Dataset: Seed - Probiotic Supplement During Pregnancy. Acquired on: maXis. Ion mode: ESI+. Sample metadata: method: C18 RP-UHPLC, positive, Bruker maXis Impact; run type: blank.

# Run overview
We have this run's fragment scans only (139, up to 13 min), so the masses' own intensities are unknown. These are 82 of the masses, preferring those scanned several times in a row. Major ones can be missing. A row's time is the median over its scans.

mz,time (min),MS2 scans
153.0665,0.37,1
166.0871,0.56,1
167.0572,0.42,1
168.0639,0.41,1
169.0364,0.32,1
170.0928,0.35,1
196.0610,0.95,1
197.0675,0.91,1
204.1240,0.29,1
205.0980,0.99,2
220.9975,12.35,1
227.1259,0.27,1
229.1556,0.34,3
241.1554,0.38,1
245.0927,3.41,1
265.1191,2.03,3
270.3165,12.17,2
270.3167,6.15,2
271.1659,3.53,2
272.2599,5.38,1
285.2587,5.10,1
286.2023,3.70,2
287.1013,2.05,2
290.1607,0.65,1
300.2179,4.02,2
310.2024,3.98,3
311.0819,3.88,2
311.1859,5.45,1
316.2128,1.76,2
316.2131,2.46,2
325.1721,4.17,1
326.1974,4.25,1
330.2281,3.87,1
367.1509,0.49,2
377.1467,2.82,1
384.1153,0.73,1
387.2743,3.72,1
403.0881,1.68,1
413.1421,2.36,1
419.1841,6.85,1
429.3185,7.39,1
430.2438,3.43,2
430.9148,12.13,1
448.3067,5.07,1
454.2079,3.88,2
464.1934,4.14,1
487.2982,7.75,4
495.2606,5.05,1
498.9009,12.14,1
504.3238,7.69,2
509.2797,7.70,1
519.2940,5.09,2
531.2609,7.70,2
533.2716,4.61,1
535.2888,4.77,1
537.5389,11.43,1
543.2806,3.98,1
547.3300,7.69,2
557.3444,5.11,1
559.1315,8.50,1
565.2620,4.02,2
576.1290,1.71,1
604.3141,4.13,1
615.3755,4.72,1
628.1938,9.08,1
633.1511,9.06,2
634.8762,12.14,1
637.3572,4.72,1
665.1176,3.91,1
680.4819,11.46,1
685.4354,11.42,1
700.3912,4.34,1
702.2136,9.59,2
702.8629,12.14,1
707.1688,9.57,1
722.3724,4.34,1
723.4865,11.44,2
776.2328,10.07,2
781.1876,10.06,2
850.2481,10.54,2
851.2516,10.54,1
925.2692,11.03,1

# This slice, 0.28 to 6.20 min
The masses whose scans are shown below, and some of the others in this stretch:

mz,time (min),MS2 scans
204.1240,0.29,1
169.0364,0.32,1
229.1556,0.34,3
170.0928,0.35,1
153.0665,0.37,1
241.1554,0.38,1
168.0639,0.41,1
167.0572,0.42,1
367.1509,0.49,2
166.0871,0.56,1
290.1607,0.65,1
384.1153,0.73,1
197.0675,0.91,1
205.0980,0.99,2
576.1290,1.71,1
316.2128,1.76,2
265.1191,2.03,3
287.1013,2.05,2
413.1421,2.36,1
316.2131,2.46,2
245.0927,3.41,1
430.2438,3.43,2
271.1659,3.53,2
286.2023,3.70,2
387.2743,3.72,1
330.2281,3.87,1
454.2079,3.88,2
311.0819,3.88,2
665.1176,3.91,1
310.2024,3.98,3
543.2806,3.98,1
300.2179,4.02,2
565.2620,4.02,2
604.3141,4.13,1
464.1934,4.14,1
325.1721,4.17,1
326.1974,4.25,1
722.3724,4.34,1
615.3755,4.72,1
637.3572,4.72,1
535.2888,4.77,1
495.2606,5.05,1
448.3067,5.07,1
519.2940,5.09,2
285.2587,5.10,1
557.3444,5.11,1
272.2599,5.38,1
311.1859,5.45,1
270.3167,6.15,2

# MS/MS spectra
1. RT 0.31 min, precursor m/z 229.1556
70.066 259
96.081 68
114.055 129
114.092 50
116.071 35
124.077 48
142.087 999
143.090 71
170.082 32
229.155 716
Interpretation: Tentatively Tmap, CC(C(=O)N1CCCC1C(=O)[O-])[N+](C)(C)C (C11H21N2O3, [M]+).
Peak formulas, by exact mass: 70.066: C4H8N+; 96.081: C6H10N+; 114.055: C5H8NO2+; 114.092: C6H12NO+; 124.077: C7H10NO+; 142.087: C7H12NO2+ (loss of C4H9NO); 229.155: C11H21N2O3+ (precursor)
Structure candidates, most likely first: Tmap, CC(C(=O)N1CCCC1C(=O)[O-])[N+](C)(C)C as [M]+ 68%; C[N+](C)(C)CCC(=O)N1CCCC1C(=O)O as [M]+ (in silico) 3%; other 29%

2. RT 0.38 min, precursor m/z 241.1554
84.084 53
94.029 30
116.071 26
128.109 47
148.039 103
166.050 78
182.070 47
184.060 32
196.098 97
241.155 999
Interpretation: Ion formula probably C12H21N2O3+. This scan alone may not settle the call.

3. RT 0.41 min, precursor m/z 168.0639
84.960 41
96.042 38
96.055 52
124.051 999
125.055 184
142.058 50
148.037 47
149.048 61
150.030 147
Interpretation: Ion formula C6H11NNaO3+; adduct and structure open. Another ion of the same compound would help confirm this. Some main peaks are unassigned, so the spectrum may be mixed.

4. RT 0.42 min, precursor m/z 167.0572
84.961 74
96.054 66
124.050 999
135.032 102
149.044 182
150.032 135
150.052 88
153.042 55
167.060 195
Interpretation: Ion formula probably C6H7N4O2+. This scan alone may not settle the call.
Peak formulas, by exact mass: 124.050: C5H6N3O+ (loss of HNCO); 135.032: C5H3N4O+ (loss of CH4O); 153.042: C5H5N4O2+ (loss of CH2)
Structure candidates for C6H6N4O2 [M+H]+, most likely first: 2-methoxy-1,7-dihydropurin-6-one, COc1nc2nc[nH]c2c(=O)[nH]1 11%; other 89%

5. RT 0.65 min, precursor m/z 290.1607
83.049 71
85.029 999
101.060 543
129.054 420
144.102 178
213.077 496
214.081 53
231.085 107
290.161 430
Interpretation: Tentatively the lipid CAR 6:1;O2 (C13H23NO6, [M+H]+).
Peak formulas, by exact mass: 85.029: C4H5O2+; 101.060: C5H9O2+; 144.102: C7H14NO2+; 213.077: C10H13O5+; 290.161: C13H24NO6+ (precursor)

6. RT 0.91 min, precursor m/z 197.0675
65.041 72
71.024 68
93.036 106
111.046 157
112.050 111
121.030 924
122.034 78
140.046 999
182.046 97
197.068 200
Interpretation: Tentatively 1,7-dimethyluric acid, Cn1c(=O)[nH]c2[nH]c(=O)n(C)c2c1=O (C7H8N4O3, [M+H]+).

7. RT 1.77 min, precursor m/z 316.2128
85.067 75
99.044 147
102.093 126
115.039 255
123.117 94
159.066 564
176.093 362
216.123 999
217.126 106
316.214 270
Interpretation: Ion formula C16H30NO5+; adduct and structure open. Class: Fatty Acyls. This scan alone may not settle the call.
Peak formulas, by exact mass: 99.044: C5H7O2+; 115.039: C5H7O3+; 123.117: C9H15+; 159.066: C7H11O4+; 176.093: C7H14NO4+; 316.214: C16H30NO5+ (precursor)

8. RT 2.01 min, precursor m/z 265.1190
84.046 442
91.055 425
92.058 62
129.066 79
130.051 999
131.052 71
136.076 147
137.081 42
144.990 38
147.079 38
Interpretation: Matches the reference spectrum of Phenylacetylglutamine. Formula C13H16N2O4, ion [M+H]+, structure NC(=O)CCC(NC(=O)Cc1ccccc1)C(=O)O. Regioisomers cannot be ruled out by MS2.
Peak formulas, by exact mass: 84.046: C4H6NO+; 91.055: C7H7+ benzyl/tropylium; 129.066: C5H9N2O2+; 130.051: C5H8NO3+ from *C(CCC(N)=O)C(=O)O; 136.076: C8H10NO+ from *NC(=O)Cc1ccccc1

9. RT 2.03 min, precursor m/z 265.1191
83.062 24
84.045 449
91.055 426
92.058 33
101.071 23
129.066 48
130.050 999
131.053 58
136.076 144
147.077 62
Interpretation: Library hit: Phenylacetylglutamine; C13H16N2O4; [M+H]+; NC(=O)CCC(NC(=O)Cc1ccccc1)C(=O)O.
Peak formulas, by exact mass: 83.062: C4H7N2+; 84.045: C4H6NO+; 91.055: C7H7+ benzyl/tropylium; 101.071: C4H9N2O+; 129.066: C5H9N2O2+; 130.050: C5H8NO3+ from *C(CCC(N)=O)C(=O)O; 136.076: C8H10NO+ from *NC(=O)Cc1ccccc1; 147.077: C5H11N2O3+ from *NC(CCC(N)=O)C(=O)O

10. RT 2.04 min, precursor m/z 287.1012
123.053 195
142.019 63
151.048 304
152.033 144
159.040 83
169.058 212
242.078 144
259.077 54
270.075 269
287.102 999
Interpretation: Appears at about the same time as scan 8, and together they fit one molecule, C13H16N2O4, as [M+H]+ there and [M+Na]+ here. C13H16N2O4, seen as [M+Na]+; assigned to Phenylacetylglutamine, NC(=O)CCC(NC(=O)Cc1ccccc1)C(=O)O. Class: Carboxylic acids and derivatives.
Peak formulas, by exact mass: 123.053: C4H8N2NaO+; 151.048: C5H8N2NaO2+; 152.033: C5H7NNaO3+; 159.040: C5H7N2O4+; 270.075: C13H13NNaO4+ (loss of NH3); 287.102: C13H16N2NaO4+ (precursor)
Structure candidates for C13H16N2O4 [M+Na]+, most likely first: Phenylacetylglutamine, NC(=O)CCC(NC(=O)Cc1ccccc1)C(=O)O 93%; other 7%

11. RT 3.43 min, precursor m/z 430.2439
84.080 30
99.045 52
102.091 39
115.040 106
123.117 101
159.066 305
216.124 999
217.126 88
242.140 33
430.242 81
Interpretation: [M+H]+ of C21H35NO8, probably COC(=O)CCC(=O)OCCN1C(C)(C)CC(OC(=O)CCC(=O)OC)CC1(C)C.
Peak formulas, by exact mass: 99.045: C5H7O2+; 115.040: C5H7O3+ from *C(=O)CCC(=O)OC; 123.117: C9H15+; 159.066: C7H11O4+ from *CCOC(=O)CCC(=O)OC; 216.124: C10H18NO4+; 430.242: C21H36NO8+ (precursor)
Structure candidates for C21H35NO8 [M+H]+, most likely first: COC(=O)CCC(=O)OCCN1C(C)(C)CC(OC(=O)CCC(=O)OC)CC1(C)C 78%; other 22%

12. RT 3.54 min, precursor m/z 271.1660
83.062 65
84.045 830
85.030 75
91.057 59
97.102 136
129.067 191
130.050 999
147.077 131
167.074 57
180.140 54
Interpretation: C13H23N2O4+; most likely C13H22N2O4 as [M+H]+. No structure assigned. Class: Carboxylic acids and derivatives.
Peak formulas, by exact mass: 84.045: C4H6NO+; 97.102: C7H13+; 129.067: C5H9N2O2+; 130.050: C5H8NO3+; 147.077: C5H11N2O3+

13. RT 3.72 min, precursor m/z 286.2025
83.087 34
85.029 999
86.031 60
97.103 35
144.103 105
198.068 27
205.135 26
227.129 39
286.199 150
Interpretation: Lipid: CAR 8:1 (C15H27NO4, [M+H]+).
Peak formulas, by exact mass: 85.029: C4H5O2+; 144.103: C7H14NO2+

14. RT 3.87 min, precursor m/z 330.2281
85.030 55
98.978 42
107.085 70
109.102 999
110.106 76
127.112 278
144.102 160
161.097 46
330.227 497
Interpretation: C17H32NO5+; most likely C17H31NO5 as [M+H]+. No structure assigned.
Peak formulas, by exact mass: 107.085: C8H11+; 109.102: C8H13+; 127.112: C8H15O+; 144.102: C7H14NO2+; 161.097: C11H13O+; 330.227: C17H32NO5+ (precursor)

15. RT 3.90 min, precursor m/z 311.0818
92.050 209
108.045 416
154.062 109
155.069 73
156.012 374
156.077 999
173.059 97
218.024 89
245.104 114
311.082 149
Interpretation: [M+H]+ of C12H14N4O4S, probably Sulfadimethoxine, COc1cc(NS(=O)(=O)c2ccc(N)cc2)nc(OC)n1.
Peak formulas, by exact mass: 92.050: C6H6N+ from *c1ccc(N)cc1; 108.045: C6H6NO+; 154.062: C6H8N3O2+ from *Nc1cc(OC)nc(OC)n1; 156.012: C6H6NO2S+ from *S(=O)(=O)c1ccc(N)cc1; 156.077: C6H10N3O2+ from *Nc1cc(OC)nc(OC)n1; 218.024: C6H8N3O4S+ from *S(=O)(=O)Nc1cc(OC)nc(OC)n1; 245.104: C12H13N4O2+ (loss of H2O2S); 311.082: C12H15N4O4S+ (precursor)
Structure candidates for C12H14N4O4S [M+H]+, most likely first: Sulfadimethoxine, COc1cc(NS(=O)(=O)c2ccc(N)cc2)nc(OC)n1 79%; sulphamoprine, COc1cc(OC)nc(NS(=O)(=O)c2ccc(N)cc2)n1 9%; Sulfadoxine, COc1ncnc(NS(=O)(=O)c2ccc(N)cc2)c1OC 5%; other 7%

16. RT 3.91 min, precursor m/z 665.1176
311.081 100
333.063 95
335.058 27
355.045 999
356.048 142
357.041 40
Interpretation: Ranked ion formulas (unconfirmed): C29H29O16S+ 0.45.

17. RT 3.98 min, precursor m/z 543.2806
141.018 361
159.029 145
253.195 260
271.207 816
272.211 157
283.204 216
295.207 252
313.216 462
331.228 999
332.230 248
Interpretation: C27H43O11+; most likely C27H42O11 as [M+H]+. No structure assigned.
Peak formulas, by exact mass: 141.018: C6H5O4+; 271.207: C19H27O+; 295.207: C21H27O+; 313.216: C21H29O2+; 331.228: C21H31O3+
Structure candidates for C27H42O11 [M+H]+, most likely first: CC12CCC(OC3OC(C(=O)O)C(O)C(O)C3O)CC1CCC1C2C(=O)CC2(C)C1CCC2(O)C(O)CO 23%; Cortolone-3-glucuronide, CC12CC(OC3OC(C(=O)O)C(O)C(O)C3O)CCC1CCC1C2C(=O)CC2(C)C1CCC2(O)C(O)CO 13%; CC12CCC(O)CC1CCC1C2C(O)CC2(C)C1CCC2(O)C(=O)COC1OC(C(=O)O)C(O)C(O)C1O 5%; other 59%

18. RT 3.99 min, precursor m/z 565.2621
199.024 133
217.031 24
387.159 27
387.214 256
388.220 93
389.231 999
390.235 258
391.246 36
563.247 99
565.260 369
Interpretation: Elutes with scan 17, and together they fit one molecule, C27H42O11, as [M+H]+ there and [M+Na]+ here. The ion is then C27H42NaO11+.
Peak formulas, by exact mass: 199.024: C8H7O6+; 387.214: C21H32NaO5+; 389.231: C21H34NaO5+; 565.260: C27H42NaO11+ (precursor)
Structure candidates for C27H42O11 [M+Na]+, most likely first: Cortolone-3-glucuronide, CC12CC(OC3OC(C(=O)O)C(O)C(O)C3O)CCC1CCC1C2C(=O)CC2(C)C1CCC2(O)C(O)CO 46%; CC12CCC(O)CC1CCC1C2C(O)CC2(C)C1CCC2(O)C(=O)COC1OC(C(=O)O)C(O)C(O)C1O 6%; CC12CCC(OC3OC(C(=O)O)C(O)C(O)C3O)CC1CCC1C2C(O)CC2(C)C1CCC2(O)C(=O)CO 4%; other 44%

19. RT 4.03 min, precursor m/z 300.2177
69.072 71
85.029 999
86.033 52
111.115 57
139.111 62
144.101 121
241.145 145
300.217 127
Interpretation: Ion formula C16H30NO4+; adduct and structure open. Class: Fatty Acyls.
Peak formulas, by exact mass: 85.029: C4H5O2+; 241.145: C13H21O4+ (loss of C3H9N); 300.217: C16H30NO4+ (precursor)

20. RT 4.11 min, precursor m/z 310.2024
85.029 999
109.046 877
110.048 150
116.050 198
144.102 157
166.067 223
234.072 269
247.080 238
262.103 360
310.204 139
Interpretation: CAR 10:3, C17H27NO4, [M+H]+; acylcarnitine by its class-specific fragments.
Peak formulas, by exact mass: 85.029: C4H5O2+; 116.050: C8H6N+; 144.102: C7H14NO2+; 310.204: C17H28NO4+ (precursor)

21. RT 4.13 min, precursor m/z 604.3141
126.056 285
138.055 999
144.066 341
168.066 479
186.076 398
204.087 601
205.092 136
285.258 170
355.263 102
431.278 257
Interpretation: Low-mass fragments fit 144.066 C6H10NO3+, 138.055 C7H8NO2+, 126.056 C6H8NO2+.

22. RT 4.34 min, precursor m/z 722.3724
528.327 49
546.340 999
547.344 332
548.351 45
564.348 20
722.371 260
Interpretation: C35H57NNaO13+; most likely C35H57NO13 as [M+Na]+. No structure assigned. Another ion of the same compound would help confirm this.

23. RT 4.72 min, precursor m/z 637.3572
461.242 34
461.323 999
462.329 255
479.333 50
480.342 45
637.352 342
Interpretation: Ion formula probably C32H54NaO11+. Another ion of the same compound would help confirm this.

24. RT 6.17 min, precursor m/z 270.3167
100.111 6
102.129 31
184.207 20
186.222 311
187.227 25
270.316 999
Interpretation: Ion formula C18H40N+; adduct and structure open. Class: Organonitrogen compounds.
Peak formulas, by exact mass: 102.129: C6H16N+; 184.207: C12H26N+ (loss of C6H14); 186.222: C12H28N+ (loss of C6H12); 270.316: C18H40N+ (precursor)

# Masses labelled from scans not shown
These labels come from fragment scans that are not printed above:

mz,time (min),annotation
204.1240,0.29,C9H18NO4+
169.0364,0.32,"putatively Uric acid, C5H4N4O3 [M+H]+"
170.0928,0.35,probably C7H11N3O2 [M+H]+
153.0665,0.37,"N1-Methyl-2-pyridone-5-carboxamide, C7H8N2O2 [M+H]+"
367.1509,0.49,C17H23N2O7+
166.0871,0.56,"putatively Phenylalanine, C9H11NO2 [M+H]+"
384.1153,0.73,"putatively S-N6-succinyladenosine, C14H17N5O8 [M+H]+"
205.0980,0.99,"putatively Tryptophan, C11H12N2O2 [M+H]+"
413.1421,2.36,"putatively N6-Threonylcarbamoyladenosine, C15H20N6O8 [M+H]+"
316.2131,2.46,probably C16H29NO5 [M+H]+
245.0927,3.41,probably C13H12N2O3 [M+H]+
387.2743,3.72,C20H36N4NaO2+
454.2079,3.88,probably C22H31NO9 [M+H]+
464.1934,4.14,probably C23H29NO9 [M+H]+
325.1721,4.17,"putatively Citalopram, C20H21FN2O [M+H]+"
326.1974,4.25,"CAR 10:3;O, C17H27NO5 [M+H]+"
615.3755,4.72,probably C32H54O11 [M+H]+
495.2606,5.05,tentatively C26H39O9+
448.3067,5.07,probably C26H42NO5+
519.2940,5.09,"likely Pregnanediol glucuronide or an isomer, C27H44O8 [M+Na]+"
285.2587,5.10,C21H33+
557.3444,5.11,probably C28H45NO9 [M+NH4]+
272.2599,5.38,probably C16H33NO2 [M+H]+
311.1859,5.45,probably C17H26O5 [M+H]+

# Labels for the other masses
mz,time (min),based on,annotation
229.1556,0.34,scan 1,"tentatively Tmap, C11H21N2O3 [M]+"
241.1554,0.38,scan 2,tentatively C12H21N2O3+
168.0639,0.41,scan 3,probably C6H11NNaO3+ (the spectrum may be mixed)
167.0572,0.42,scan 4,tentatively C6H7N4O2+
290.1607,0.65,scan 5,"tentatively CAR 6:1;O2, C13H23NO6 [M+H]+"
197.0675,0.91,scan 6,"tentatively 1,7-dimethyluric acid, C7H8N4O3 [M+H]+"
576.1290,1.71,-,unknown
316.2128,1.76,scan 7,probably C16H30NO5+
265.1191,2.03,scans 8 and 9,"putatively Phenylacetylglutamine, C13H16N2O4 [M+H]+"
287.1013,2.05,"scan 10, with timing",probably [M+Na]+ of the molecule that gives 265.1191 (putatively Phenylacetylglutamine)
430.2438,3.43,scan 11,"likely COC(=O)CCC(=O)OCCN1C(C)(C)CC(OC(=O)CCC(=O)OC)CC1(C)C, C21H35NO8 [M+H]+, usually a lab contaminant"
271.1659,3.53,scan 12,probably C13H22N2O4 [M+H]+
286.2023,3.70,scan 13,"CAR 8:1, C15H27NO4 [M+H]+"
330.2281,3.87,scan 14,probably C17H31NO5 [M+H]+
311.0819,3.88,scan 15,"likely Sulfadimethoxine, C12H14N4O4S [M+H]+, often an added standard"
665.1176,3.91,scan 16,unknown
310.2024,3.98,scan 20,"CAR 10:3, C17H27NO4 [M+H]+"
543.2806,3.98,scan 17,probably C27H42O11 [M+H]+
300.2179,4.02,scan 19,C16H30NO4+
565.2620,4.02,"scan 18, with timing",probably [M+Na]+ of the molecule that gives 543.2806 (C27H42O11)
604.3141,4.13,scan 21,unknown
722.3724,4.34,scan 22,probably C35H57NO13 [M+Na]+
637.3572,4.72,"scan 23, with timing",probably [M+Na]+ of the molecule that gives 615.3755 (C32H54O11)
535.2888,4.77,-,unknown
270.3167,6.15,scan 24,C18H40N+

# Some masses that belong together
- At 2.03 min, 2 masses probably come from one molecule, putatively Phenylacetylglutamine (C13H16N2O4): 265.1191 [M+H]+ and 287.1013 [M+Na]+.
- At 3.98 min, 2 masses probably come from one molecule, C27H42O11: 543.2806 [M+H]+ and 565.2620 [M+Na]+.
- At 4.72 min, 2 masses probably come from one molecule, C32H54O11: 615.3755 [M+H]+ and 637.3572 [M+Na]+.